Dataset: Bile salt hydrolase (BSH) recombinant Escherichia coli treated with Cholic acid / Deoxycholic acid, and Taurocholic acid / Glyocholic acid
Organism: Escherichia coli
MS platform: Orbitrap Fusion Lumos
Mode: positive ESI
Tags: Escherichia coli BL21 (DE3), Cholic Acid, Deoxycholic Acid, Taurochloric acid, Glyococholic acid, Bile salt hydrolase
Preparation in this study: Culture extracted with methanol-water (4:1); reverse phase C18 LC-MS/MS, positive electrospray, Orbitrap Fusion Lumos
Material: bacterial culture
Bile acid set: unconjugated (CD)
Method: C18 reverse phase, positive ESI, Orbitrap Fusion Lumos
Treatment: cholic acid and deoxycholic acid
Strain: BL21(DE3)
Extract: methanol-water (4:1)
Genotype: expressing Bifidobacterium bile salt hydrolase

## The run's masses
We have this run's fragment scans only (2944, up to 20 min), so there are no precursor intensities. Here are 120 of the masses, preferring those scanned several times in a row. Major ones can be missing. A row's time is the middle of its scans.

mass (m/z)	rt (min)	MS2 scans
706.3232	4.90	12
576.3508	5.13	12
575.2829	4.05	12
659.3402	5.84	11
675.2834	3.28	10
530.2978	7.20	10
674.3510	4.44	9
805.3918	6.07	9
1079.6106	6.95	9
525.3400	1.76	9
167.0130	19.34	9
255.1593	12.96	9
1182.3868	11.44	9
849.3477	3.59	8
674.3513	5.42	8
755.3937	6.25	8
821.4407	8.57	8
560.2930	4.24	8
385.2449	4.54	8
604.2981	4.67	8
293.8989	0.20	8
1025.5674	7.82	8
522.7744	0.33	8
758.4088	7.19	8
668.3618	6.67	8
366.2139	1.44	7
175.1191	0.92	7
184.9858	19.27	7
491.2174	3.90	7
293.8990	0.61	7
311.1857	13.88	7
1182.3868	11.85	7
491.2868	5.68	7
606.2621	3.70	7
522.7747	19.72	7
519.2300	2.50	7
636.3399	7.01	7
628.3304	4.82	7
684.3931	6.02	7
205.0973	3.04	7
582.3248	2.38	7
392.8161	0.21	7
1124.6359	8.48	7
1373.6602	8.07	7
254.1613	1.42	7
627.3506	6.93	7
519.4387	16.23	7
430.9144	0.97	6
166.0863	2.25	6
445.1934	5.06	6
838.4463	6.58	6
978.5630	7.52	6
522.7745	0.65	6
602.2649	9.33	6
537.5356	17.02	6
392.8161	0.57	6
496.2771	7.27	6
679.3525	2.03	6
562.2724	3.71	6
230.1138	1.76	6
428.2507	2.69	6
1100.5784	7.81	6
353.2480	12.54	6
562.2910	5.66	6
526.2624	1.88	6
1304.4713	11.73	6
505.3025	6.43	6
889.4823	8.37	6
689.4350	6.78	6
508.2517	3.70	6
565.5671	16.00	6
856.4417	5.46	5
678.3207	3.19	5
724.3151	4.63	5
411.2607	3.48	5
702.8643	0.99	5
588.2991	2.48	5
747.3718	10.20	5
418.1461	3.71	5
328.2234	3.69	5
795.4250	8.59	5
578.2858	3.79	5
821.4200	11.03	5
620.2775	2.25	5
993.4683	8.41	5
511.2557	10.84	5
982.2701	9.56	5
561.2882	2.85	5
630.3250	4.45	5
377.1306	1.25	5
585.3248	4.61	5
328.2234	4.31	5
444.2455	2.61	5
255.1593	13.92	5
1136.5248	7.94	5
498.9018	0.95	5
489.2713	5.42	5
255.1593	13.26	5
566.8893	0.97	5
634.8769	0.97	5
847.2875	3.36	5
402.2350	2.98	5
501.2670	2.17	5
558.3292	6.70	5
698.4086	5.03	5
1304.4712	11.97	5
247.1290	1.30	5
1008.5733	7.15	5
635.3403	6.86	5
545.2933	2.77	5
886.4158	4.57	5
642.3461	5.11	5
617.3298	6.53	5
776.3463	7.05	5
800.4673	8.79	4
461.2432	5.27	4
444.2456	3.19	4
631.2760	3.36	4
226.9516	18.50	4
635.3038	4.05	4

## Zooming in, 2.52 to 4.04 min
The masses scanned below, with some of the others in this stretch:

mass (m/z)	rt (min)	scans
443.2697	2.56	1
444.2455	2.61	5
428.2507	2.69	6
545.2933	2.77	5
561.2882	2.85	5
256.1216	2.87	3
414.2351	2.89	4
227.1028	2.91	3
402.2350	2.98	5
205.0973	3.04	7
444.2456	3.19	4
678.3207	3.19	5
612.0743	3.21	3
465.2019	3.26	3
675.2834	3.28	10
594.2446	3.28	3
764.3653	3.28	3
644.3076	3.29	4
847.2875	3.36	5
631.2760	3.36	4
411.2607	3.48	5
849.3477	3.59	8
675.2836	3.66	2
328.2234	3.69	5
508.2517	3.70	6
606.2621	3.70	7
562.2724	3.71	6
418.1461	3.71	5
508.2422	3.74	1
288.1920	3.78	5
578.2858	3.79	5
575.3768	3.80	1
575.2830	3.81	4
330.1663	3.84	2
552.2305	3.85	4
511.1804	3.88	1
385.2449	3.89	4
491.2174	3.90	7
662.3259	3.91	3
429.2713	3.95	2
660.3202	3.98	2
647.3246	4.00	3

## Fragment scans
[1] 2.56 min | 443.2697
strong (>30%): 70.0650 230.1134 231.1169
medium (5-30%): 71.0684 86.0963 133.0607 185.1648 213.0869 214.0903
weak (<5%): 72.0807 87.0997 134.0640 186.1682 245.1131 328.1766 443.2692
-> Ion C20H36N5O6+, likely [M+H]+ of C20H35N5O6; structure open. What was isolated is the M+1 isotope of that ion. (p = 0.87)

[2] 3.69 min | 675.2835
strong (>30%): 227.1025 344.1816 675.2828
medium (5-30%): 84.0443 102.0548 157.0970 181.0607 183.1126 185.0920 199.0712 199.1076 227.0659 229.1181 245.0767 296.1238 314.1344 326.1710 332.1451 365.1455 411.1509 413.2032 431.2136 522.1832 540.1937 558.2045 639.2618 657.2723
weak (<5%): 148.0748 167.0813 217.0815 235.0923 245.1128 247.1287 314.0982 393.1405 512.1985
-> Ion C27H43N6O14+, likely [M+H]+ of C27H42N6O14; structure open. (p = 0.99). Likely class: Polypeptides.
Peak formulas, by exact mass: 84.0443: C4H6NO+; 102.0548: C4H8NO2+; 157.0970: C7H13N2O2+; 181.0607: C8H9N2O3+; 183.1126: C9H15N2O2+; 185.0920: C8H13N2O3+; 199.0712: C8H11N2O4+; 199.1076: C9H15N2O3+; 227.0659: C9H11N2O5+; 227.1025: C10H15N2O4+; 229.1181: C10H17N2O4+; 235.0923: C8H15N2O6+; 245.0767: C9H13N2O6+; 296.1238: C13H18N3O5+; 314.1344: C13H20N3O6+; 326.1710: C15H24N3O5+; 332.1451: C13H22N3O7+; 344.1816: C15H26N3O6+; 365.1455: C16H21N4O6+; 411.1509: C17H23N4O8+; 413.2032: C18H29N4O7+; 431.2136: C18H31N4O8+; 540.1937: C22H30N5O11+; 558.2045: C22H32N5O12+; 639.2618: C27H39N6O12+ (loss of 2 H2O); 657.2723: C27H41N6O13+ (loss of H2O); 675.2828: precursor

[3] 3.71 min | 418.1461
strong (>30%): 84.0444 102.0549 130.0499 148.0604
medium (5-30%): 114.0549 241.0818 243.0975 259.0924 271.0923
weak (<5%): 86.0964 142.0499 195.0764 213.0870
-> Ion C16H24N3O10+, likely [M+H]+ of C16H23N3O10; structure open. (p = 0.80).
Peak formulas, by exact mass: 84.0444: C4H6NO+; 102.0549: C4H8NO2+; 114.0549: C5H8NO2+; 130.0499: C5H8NO3+; 241.0818: C10H13N2O5+; 243.0975: C10H15N2O5+; 259.0924: C10H15N2O6+; 271.0923: C11H15N2O6+

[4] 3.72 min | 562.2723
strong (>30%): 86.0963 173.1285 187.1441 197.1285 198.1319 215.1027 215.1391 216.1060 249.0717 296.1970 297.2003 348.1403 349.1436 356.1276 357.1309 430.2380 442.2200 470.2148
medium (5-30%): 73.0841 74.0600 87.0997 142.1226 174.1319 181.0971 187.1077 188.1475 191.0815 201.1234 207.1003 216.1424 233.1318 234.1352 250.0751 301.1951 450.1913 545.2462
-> Ion C23H40N5O11+, likely [M+H]+ of C23H39N5O11; structure open. (p = 0.97). Likely class: Carboxylic acids and derivatives.
Peak formulas, by exact mass: 74.0600: C3H8NO+; 86.0963: C5H12N+; 142.1226: C8H16NO+; 173.1285: C8H17N2O2+; 181.0971: C9H13N2O2+; 187.1077: C8H15N2O3+; 187.1441: C9H19N2O2+; 191.0815: C10H11N2O2+; 197.1285: C10H17N2O2+; 201.1234: C9H17N2O3+; 207.1003: C10H13N3O2+•; 215.1027: C9H15N2O4+; 215.1391: C10H19N2O3+; 233.1318: C18H17+; 234.1352: C11H16N5O+; 249.0717: C8H13N2O7+; 296.1970: C15H26N3O3+; 348.1403: C13H22N3O8+; 430.2380: C16H36N3O10+; 545.2462: C23H37N4O11+ (loss of NH3)

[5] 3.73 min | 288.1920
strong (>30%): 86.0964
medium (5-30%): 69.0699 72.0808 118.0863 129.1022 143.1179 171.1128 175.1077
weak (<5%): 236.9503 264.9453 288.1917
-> Tentatively Ile-Gly-Val, CCC(C)C(N)C(=O)NCC(=O)NC(C(=O)O)C(C)C or a related isomer (C13H25N3O4, [M+H]+). (p = 0.57). Likely class: Polypeptides.
Peak formulas, by exact mass: 69.0699: C5H9+; 72.0808: C4H10N+; 86.0964: C5H12N+; 118.0863: C5H12NO2+; 129.1022: C6H13N2O+; 143.1179: C7H15N2O+; 171.1128: C8H15N2O2+; 175.1077: C7H15N2O3+; 288.1917: precursor

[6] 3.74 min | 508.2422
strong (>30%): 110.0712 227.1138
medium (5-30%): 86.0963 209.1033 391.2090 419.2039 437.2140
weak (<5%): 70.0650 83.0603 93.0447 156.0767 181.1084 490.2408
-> By mass alone: 110.0712 C5H8N3+, 86.0963 C5H12N+. Commonly read as 110.0712 (histidine immonium), 86.0963 (leucine or isoleucine immonium), though other structures fit.

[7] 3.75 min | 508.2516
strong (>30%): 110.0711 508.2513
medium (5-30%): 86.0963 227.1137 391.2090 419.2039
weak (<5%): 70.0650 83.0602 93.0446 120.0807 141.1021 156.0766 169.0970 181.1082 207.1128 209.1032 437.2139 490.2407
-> Ion C22H34N7O7+, likely [M+H]+ of C22H33N7O7; structure open. (p = 0.95).
Chance of each structure for C22H33N7O7 [M+H]+: CCC(C)C(NC(=O)CNC(=O)C1CCC(=O)N1)C(=O)NC(Cc1cnc[nH]1)C(=O)NC(C)C(=O)O (in silico) (0.21); none of these (0.79)
Peak formulas, by exact mass: 70.0650: C4H8N+; 86.0963: C5H12N+; 110.0711: C5H8N3+; 209.1032: C9H13N4O2+; 227.1137: C9H15N4O3+; 391.2090: C18H27N6O4+; 419.2039: C19H27N6O5+ (loss of C3H7NO2); 437.2139: C19H29N6O6+ (loss of C3H5NO); 490.2407: C22H32N7O6+ (loss of H2O); 508.2513: precursor

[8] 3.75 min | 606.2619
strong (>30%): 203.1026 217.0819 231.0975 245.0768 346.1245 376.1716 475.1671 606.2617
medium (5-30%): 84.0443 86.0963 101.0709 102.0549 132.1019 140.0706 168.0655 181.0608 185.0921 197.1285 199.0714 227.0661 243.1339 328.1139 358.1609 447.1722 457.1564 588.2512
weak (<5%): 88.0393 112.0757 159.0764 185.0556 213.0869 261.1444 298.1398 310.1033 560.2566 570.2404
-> Ion C24H40N5O13+, likely [M+H]+ of C24H39N5O13; structure open. (p = 0.96).
Peak formulas, by exact mass: 84.0443: C4H6NO+; 86.0963: C5H12N+; 88.0393: C3H6NO2+; 101.0709: C4H9N2O+; 102.0549: C4H8NO2+; 112.0757: C6H10NO+; 132.1019: C6H14NO2+; 140.0706: C7H10NO2+; 168.0655: C8H10NO3+; 181.0608: C8H9N2O3+; 185.0556: C7H9N2O4+; 185.0921: C8H13N2O3+; 197.1285: C10H17N2O2+; 199.0714: C8H11N2O4+; 203.1026: C8H15N2O4+; 213.0869: C9H13N2O4+; 217.0819: C8H13N2O5+; 227.0661: C9H11N2O5+; 231.0975: C9H15N2O5+; 243.1339: C11H19N2O4+; 245.0768: C9H13N2O6+; 261.1444: C11H21N2O5+; 298.1398: C13H20N3O5+; 310.1033: C13H16N3O6+; 328.1139: C13H18N3O7+; 346.1245: C13H20N3O8+; 358.1609: C15H24N3O7+; 376.1716: C15H26N3O8+; 447.1722: C17H27N4O10+; 457.1564: C18H25N4O10+; 475.1671: C18H27N4O11+; 560.2566: C23H38N5O11+ (loss of CH2O2); 570.2404: C24H36N5O11+ (loss of 2 H2O); 588.2512: C24H38N5O12+ (loss of H2O); 606.2617: precursor

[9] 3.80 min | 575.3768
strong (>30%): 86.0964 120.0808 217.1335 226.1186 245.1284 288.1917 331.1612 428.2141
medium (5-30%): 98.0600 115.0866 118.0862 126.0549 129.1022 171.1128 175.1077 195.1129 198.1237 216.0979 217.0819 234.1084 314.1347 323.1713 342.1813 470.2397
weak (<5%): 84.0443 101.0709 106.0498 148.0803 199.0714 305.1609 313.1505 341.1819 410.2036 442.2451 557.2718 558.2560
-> Appears at about the same time as scan 5, and together they fit one molecule, C13H25N3O4, as [M+H]+ there and [2M+H]+ here. That would make the ion C26H51N6O8+.
Peak formulas, by exact mass: 84.0443: C4H6NO+; 86.0964: C5H12N+; 98.0600: C5H8NO+; 115.0866: C5H11N2O+; 118.0862: C5H12NO2+; 120.0808: C8H10N+; 126.0549: C6H8NO2+; 129.1022: C6H13N2O+; 171.1128: C8H15N2O2+; 175.1077: C7H15N2O3+; 195.1129: C10H15N2O2+; 198.1237: C9H16N3O2+; 216.0979: C8H14N3O4+; 217.0819: C8H13N2O5+; 217.1335: C13H17N2O+; 226.1186: C10H16N3O3+; 234.1084: C8H16N3O5+; 245.1284: C14H17N2O2+; 288.1917: C13H26N3O4+; 313.1505: C13H21N4O5+; 314.1347: C13H20N3O6+; 331.1612: C13H23N4O6+; 428.2141: C20H32N2O8+•

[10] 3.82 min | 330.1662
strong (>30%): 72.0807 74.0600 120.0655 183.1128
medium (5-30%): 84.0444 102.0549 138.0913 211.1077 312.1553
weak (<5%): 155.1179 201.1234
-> The ion is C14H24N3O6+. (p = 1.00).
Peak formulas, by exact mass: 72.0807: C4H10N+; 74.0600: C3H8NO+; 84.0444: C4H6NO+; 102.0549: C4H8NO2+; 120.0655: C4H10NO3+; 138.0913: C8H12NO+; 155.1179: C8H15N2O+; 183.1128: C9H15N2O2+; 211.1077: C10H15N2O3+; 312.1553: C14H22N3O5+ (loss of H2O)

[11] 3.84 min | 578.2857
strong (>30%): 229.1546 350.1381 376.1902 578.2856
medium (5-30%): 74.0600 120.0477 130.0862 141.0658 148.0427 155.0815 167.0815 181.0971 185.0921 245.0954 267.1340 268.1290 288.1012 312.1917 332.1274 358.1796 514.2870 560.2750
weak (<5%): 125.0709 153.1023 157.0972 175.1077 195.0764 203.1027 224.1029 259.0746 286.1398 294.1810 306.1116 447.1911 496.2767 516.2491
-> Ion C24H44N5O9S+, likely [M+H]+ of C24H43N5O9S; structure open. (p = 0.97). Likely class: Polypeptides.
Peak formulas, by exact mass: 74.0600: C3H8NO+; 120.0477: C4H10NOS+; 125.0709: C6H9N2O+; 130.0862: C6H12NO2+; 141.0658: C6H9N2O2+; 148.0427: C5H10NO2S+; 155.0815: C7H11N2O2+; 167.0815: C8H11N2O2+; 181.0971: C9H13N2O2+; 185.0921: C8H13N2O3+; 203.1027: C8H15N2O4+; 224.1029: C10H14N3O3+; 229.1546: C11H21N2O3+; 267.1340: C13H19N2O4+; 268.1290: C12H18N3O4+; 312.1917: C15H26N3O4+; 332.1274: C13H22N3O5S+; 350.1381: C13H24N3O6S+; 358.1796: C16H28N3O4S+; 376.1902: C16H30N3O5S+; 447.1911: C18H31N4O7S+; 514.2870: C23H40N5O8+ (loss of CH4OS); 516.2491: C22H38N5O7S+ (loss of C2H6O2); 560.2750: C24H42N5O8S+ (loss of H2O); 578.2856: precursor

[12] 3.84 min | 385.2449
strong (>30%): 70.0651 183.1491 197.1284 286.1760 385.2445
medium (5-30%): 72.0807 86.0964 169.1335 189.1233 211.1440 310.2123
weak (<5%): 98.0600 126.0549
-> Ion C18H33N4O5+, likely [M+H]+ of C18H32N4O5; structure open. (p = 1.00).
Chance of each structure for C18H32N4O5 [M+H]+: CC(C)CC(NC(=O)C1CCCN1C(=O)C(N)C(C)C)C(=O)NCC(=O)O (in silico) (0.14); CCC(C)C(NC(=O)C1CCCN1C(=O)C(N)C(C)C)C(=O)NCC(=O)O (in silico) (0.05); none of these (0.81)
Peak formulas, by exact mass: 70.0651: C4H8N+; 72.0807: C4H10N+; 86.0964: C5H12N+; 98.0600: C5H8NO+; 169.1335: C9H17N2O+; 183.1491: C10H19N2O+; 189.1233: C8H17N2O3+; 197.1284: C10H17N2O2+; 211.1440: C11H19N2O2+; 286.1760: C13H24N3O4+ (loss of C5H9NO); 310.2123: C16H28N3O3+ (loss of C2H5NO2); 385.2445: precursor

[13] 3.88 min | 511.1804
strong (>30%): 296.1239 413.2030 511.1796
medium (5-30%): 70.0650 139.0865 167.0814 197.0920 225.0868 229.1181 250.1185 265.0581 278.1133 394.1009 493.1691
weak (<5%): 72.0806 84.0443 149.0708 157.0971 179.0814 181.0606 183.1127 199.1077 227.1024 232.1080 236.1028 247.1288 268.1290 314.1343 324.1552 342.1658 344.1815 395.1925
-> Ion C18H32N4O11P+, likely [M+H]+ of C18H31N4O11P; structure open. (p = 0.99).
Chance of each structure for C18H31N4O11P [M+H]+: CC(C)C(NC(=O)C(CCC(=O)O)NC(=O)C1CCCN1C(=O)C(N)COP(=O)(O)O)C(=O)O (in silico) (0.18); none of these (0.82)
Peak formulas, by exact mass: 70.0650: C4H8N+; 139.0865: C7H11N2O+; 167.0814: C8H11N2O2+; 183.1127: C9H15N2O2+; 197.0920: C9H13N2O3+; 225.0868: C10H13N2O4+; 227.1024: C10H15N2O4+; 229.1181: C10H17N2O4+; 250.1185: C12H16N3O3+; 265.0581: C8H14N2O6P+; 278.1133: C13H16N3O4+; 296.1239: C13H18N3O5+; 344.1815: C15H26N3O6+; 394.1009: C13H21N3O9P+; 413.2030: C18H29N4O7+ (loss of H3PO4); 493.1691: C18H30N4O10P+ (loss of H2O); 511.1796: precursor

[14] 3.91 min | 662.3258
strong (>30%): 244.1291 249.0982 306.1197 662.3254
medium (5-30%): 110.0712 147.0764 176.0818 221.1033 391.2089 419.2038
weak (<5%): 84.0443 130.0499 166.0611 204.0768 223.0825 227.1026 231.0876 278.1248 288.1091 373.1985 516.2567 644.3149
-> Ion C29H44N9O9+, likely [M+H]+ of C29H43N9O9; structure open. (p = 0.96).
Chance of each structure for C29H43N9O9 [M+H]+: CC(C)CC(NC(=O)CNC(=O)C(Cc1cnc[nH]1)NC(=O)C1CCC(=O)N1)C(=O)N1CCCC1C(=O)NC(CCC(N)=O)C(=O)O (in silico) (0.12); CCC(C)C(NC(=O)CNC(=O)C(Cc1cnc[nH]1)NC(=O)C1CCC(=O)N1)C(=O)N1CCCC1C(=O)NC(CCC(N)=O)C(=O)O (in silico) (0.09); none of these (0.79)
Peak formulas, by exact mass: 110.0712: C5H8N3+; 130.0499: C5H8NO3+; 147.0764: C5H11N2O3+; 176.0818: C9H10N3O+; 221.1033: C10H13N4O2+; 223.0825: C9H11N4O3+; 227.1026: C10H15N2O4+; 244.1291: C10H18N3O4+; 249.0982: C11H13N4O3+; 306.1197: C13H16N5O4+; 391.2089: C18H27N6O4+; 419.2038: C19H27N6O5+; 662.3254: precursor

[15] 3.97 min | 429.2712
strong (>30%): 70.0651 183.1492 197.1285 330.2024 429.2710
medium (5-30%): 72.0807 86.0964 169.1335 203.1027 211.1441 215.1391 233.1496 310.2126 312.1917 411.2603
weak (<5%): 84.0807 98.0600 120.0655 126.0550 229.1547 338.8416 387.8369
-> The ion is C20H37N4O6+. (p = 0.99). Likely class: Polypeptides.
Peak formulas, by exact mass: 70.0651: C4H8N+; 72.0807: C4H10N+; 86.0964: C5H12N+; 98.0600: C5H8NO+; 169.1335: C9H17N2O+; 183.1492: C10H19N2O+; 197.1285: C10H17N2O2+; 203.1027: C8H15N2O4+; 211.1441: C11H19N2O2+; 215.1391: C10H19N2O3+; 233.1496: C10H21N2O4+; 310.2126: C16H28N3O3+; 312.1917: C15H26N3O4+; 330.2024: C15H28N3O5+ (loss of C5H9NO); 411.2603: C20H35N4O5+ (loss of H2O); 429.2710: precursor

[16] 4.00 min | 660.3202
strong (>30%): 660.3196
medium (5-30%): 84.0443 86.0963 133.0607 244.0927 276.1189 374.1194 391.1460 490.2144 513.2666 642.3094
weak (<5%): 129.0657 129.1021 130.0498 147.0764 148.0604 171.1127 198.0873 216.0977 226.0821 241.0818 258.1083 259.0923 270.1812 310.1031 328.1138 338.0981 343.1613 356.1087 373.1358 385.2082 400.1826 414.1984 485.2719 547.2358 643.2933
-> Ion C27H46N7O12+, likely [M+H]+ of C27H45N7O12; structure open. (p = 0.99). Likely class: Polypeptides.
Peak formulas, by exact mass: 84.0443: C4H6NO+; 86.0963: C5H12N+; 129.0657: C5H9N2O2+; 129.1021: C6H13N2O+; 130.0498: C5H8NO3+; 133.0607: C4H9N2O3+; 147.0764: C5H11N2O3+; 171.1127: C8H15N2O2+; 198.0873: C8H12N3O3+; 216.0977: C8H14N3O4+; 226.0821: C9H12N3O4+; 241.0818: C10H13N2O5+; 244.0927: C9H14N3O5+; 258.1083: C10H16N3O5+; 259.0923: C10H15N2O6+; 270.1812: C13H24N3O3+; 276.1189: C10H18N3O6+; 310.1031: C13H16N3O6+; 328.1138: C13H18N3O7+; 338.0981: C14H16N3O7+; 343.1613: C14H23N4O6+; 356.1087: C14H18N3O8+; 373.1358: C14H21N4O8+; 374.1194: C14H20N3O9+; 385.2082: C17H29N4O6+; 391.1460: C14H23N4O9+; 400.1826: C16H26N5O7+; 414.1984: C17H28N5O7+; 485.2719: C21H37N6O7+; 490.2144: C19H32N5O10+; 513.2666: C22H37N6O8+; 547.2358: C21H35N6O11+; 642.3094: C27H44N7O11+ (loss of H2O); 643.2933: C27H43N6O12+ (loss of NH3); 660.3196: precursor

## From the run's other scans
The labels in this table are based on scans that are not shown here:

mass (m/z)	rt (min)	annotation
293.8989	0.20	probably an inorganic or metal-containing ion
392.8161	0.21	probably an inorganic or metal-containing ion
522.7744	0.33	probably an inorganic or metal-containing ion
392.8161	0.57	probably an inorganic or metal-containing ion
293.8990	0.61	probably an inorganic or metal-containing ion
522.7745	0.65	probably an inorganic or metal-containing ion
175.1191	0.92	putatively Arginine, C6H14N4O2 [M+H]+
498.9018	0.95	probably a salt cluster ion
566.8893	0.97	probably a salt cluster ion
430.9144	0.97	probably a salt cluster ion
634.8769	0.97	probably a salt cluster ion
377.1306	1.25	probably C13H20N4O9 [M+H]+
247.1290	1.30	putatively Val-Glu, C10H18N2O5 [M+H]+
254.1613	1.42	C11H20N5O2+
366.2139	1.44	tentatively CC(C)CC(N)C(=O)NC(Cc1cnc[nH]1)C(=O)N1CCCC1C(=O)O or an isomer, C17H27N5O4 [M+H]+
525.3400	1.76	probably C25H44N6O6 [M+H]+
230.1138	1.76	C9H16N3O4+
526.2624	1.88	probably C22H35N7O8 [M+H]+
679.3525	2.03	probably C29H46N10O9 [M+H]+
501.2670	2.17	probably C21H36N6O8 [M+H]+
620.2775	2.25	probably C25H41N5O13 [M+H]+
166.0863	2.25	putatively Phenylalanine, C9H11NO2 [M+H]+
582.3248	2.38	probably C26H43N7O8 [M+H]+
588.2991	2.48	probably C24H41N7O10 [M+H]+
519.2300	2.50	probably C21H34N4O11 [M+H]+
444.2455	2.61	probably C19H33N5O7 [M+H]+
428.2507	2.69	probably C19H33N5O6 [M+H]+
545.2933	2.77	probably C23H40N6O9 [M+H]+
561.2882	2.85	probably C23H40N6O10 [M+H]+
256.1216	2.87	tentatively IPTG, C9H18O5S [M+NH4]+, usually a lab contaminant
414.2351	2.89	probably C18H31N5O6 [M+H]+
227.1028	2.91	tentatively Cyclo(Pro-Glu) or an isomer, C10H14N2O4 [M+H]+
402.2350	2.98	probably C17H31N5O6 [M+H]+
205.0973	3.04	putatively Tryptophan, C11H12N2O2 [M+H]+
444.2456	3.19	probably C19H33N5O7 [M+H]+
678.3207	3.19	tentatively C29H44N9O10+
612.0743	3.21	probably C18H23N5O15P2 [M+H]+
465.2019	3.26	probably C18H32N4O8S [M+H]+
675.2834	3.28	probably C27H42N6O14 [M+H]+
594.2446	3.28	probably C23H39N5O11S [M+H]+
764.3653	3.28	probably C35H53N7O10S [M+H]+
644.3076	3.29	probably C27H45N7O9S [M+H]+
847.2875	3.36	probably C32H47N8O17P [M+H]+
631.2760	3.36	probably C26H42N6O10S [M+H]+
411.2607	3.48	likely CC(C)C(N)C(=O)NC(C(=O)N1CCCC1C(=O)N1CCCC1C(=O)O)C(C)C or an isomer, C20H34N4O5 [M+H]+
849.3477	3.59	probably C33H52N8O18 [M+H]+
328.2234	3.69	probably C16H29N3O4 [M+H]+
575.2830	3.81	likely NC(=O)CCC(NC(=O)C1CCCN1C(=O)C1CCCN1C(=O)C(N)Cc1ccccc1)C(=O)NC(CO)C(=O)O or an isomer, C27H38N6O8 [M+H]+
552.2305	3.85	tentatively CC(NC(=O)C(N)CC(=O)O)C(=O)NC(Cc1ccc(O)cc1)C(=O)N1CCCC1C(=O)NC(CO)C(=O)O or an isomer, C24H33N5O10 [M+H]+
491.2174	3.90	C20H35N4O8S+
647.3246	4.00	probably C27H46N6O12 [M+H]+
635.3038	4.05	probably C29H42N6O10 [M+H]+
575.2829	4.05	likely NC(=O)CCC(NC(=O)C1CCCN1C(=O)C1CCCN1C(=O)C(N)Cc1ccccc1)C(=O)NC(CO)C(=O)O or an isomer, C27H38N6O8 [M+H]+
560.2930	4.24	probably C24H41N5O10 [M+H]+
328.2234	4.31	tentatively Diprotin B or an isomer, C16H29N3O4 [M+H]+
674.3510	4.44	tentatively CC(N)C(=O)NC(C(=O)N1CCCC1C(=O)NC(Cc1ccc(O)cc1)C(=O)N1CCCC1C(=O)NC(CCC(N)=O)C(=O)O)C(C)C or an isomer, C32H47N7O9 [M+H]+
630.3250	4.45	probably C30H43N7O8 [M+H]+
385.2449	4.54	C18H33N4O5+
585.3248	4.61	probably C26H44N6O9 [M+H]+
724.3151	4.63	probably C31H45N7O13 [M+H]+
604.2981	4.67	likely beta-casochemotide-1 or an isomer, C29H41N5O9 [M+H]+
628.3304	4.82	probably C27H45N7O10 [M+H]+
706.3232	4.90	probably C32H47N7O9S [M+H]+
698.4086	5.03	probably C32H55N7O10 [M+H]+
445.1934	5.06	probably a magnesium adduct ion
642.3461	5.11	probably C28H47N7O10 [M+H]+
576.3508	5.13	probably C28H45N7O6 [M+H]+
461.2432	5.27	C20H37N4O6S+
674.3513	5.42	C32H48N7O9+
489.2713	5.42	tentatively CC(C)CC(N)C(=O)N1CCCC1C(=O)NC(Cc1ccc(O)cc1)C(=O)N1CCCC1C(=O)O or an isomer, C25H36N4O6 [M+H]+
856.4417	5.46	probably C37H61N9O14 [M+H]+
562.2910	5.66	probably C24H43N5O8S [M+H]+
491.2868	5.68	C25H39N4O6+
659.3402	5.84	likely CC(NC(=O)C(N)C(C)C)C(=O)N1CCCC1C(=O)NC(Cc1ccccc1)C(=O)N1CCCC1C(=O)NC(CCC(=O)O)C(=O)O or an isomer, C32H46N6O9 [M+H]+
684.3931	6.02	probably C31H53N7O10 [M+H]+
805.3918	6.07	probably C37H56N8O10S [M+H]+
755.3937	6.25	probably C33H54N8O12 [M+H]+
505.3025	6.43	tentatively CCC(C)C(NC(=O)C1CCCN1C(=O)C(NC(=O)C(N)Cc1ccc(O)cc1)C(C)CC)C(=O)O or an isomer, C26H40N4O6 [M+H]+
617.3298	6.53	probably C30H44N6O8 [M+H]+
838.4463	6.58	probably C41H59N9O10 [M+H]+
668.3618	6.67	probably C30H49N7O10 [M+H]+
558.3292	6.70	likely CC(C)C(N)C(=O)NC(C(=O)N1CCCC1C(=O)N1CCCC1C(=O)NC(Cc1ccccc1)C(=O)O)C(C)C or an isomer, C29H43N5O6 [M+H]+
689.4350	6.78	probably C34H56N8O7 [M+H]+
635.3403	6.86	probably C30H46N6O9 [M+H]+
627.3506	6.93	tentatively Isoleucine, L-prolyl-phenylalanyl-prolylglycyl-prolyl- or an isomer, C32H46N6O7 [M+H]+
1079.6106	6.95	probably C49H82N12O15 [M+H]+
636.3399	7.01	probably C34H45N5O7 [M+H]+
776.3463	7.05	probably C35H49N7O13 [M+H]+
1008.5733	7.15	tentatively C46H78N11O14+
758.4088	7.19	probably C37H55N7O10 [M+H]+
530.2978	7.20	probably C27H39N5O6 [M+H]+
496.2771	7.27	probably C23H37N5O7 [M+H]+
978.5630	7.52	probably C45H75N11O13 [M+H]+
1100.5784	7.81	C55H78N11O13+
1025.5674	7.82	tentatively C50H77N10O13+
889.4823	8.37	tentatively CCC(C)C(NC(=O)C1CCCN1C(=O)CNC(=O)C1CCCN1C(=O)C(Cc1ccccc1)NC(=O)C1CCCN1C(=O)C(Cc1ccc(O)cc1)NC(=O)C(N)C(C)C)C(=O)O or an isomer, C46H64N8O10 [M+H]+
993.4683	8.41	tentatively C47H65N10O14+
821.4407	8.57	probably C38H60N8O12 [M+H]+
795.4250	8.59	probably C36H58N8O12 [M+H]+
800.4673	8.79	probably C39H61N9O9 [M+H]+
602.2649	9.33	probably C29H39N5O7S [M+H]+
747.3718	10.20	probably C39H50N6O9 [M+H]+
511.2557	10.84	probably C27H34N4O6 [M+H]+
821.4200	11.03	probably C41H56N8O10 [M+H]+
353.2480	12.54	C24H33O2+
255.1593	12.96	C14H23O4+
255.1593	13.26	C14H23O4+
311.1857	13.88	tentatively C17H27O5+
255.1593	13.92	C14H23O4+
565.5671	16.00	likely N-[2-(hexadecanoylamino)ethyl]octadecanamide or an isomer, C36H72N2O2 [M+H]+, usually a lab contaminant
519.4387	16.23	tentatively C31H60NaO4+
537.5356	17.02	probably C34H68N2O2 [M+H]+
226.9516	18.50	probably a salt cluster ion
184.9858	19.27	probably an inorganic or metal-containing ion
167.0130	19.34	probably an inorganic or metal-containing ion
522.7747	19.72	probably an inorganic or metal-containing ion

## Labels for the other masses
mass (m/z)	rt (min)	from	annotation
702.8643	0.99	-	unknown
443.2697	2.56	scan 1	perhaps an isotope peak of C20H36N5O6+
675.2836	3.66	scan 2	probably C27H42N6O14 [M+H]+
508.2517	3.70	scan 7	probably C22H33N7O7 [M+H]+
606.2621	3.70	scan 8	probably C24H39N5O13 [M+H]+
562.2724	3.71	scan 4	probably C23H39N5O11 [M+H]+
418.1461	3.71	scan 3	probably C16H23N3O10 [M+H]+
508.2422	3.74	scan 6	unknown
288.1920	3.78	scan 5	tentatively Ile-Gly-Val or an isomer, C13H25N3O4 [M+H]+
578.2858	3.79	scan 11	probably C24H43N5O9S [M+H]+
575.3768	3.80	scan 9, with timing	probably [2M+H]+ of the molecule that gives 288.1920 (tentatively Ile-Gly-Val or an isomer)
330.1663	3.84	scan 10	C14H24N3O6+
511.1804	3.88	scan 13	probably C18H31N4O11P [M+H]+
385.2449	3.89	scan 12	probably C18H32N4O5 [M+H]+
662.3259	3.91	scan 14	probably C29H43N9O9 [M+H]+
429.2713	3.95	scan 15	C20H37N4O6+
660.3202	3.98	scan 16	probably C27H45N7O12 [M+H]+
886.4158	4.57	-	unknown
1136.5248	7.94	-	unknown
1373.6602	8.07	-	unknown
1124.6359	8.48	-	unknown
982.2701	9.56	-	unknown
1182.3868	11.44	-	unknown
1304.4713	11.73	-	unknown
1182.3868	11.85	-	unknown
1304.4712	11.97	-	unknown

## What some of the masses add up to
- At 3.78 min, 2 masses probably come from one molecule, tentatively Ile-Gly-Val or an isomer (C13H25N3O4): 288.1920 [M+H]+ and 575.3768 [2M+H]+.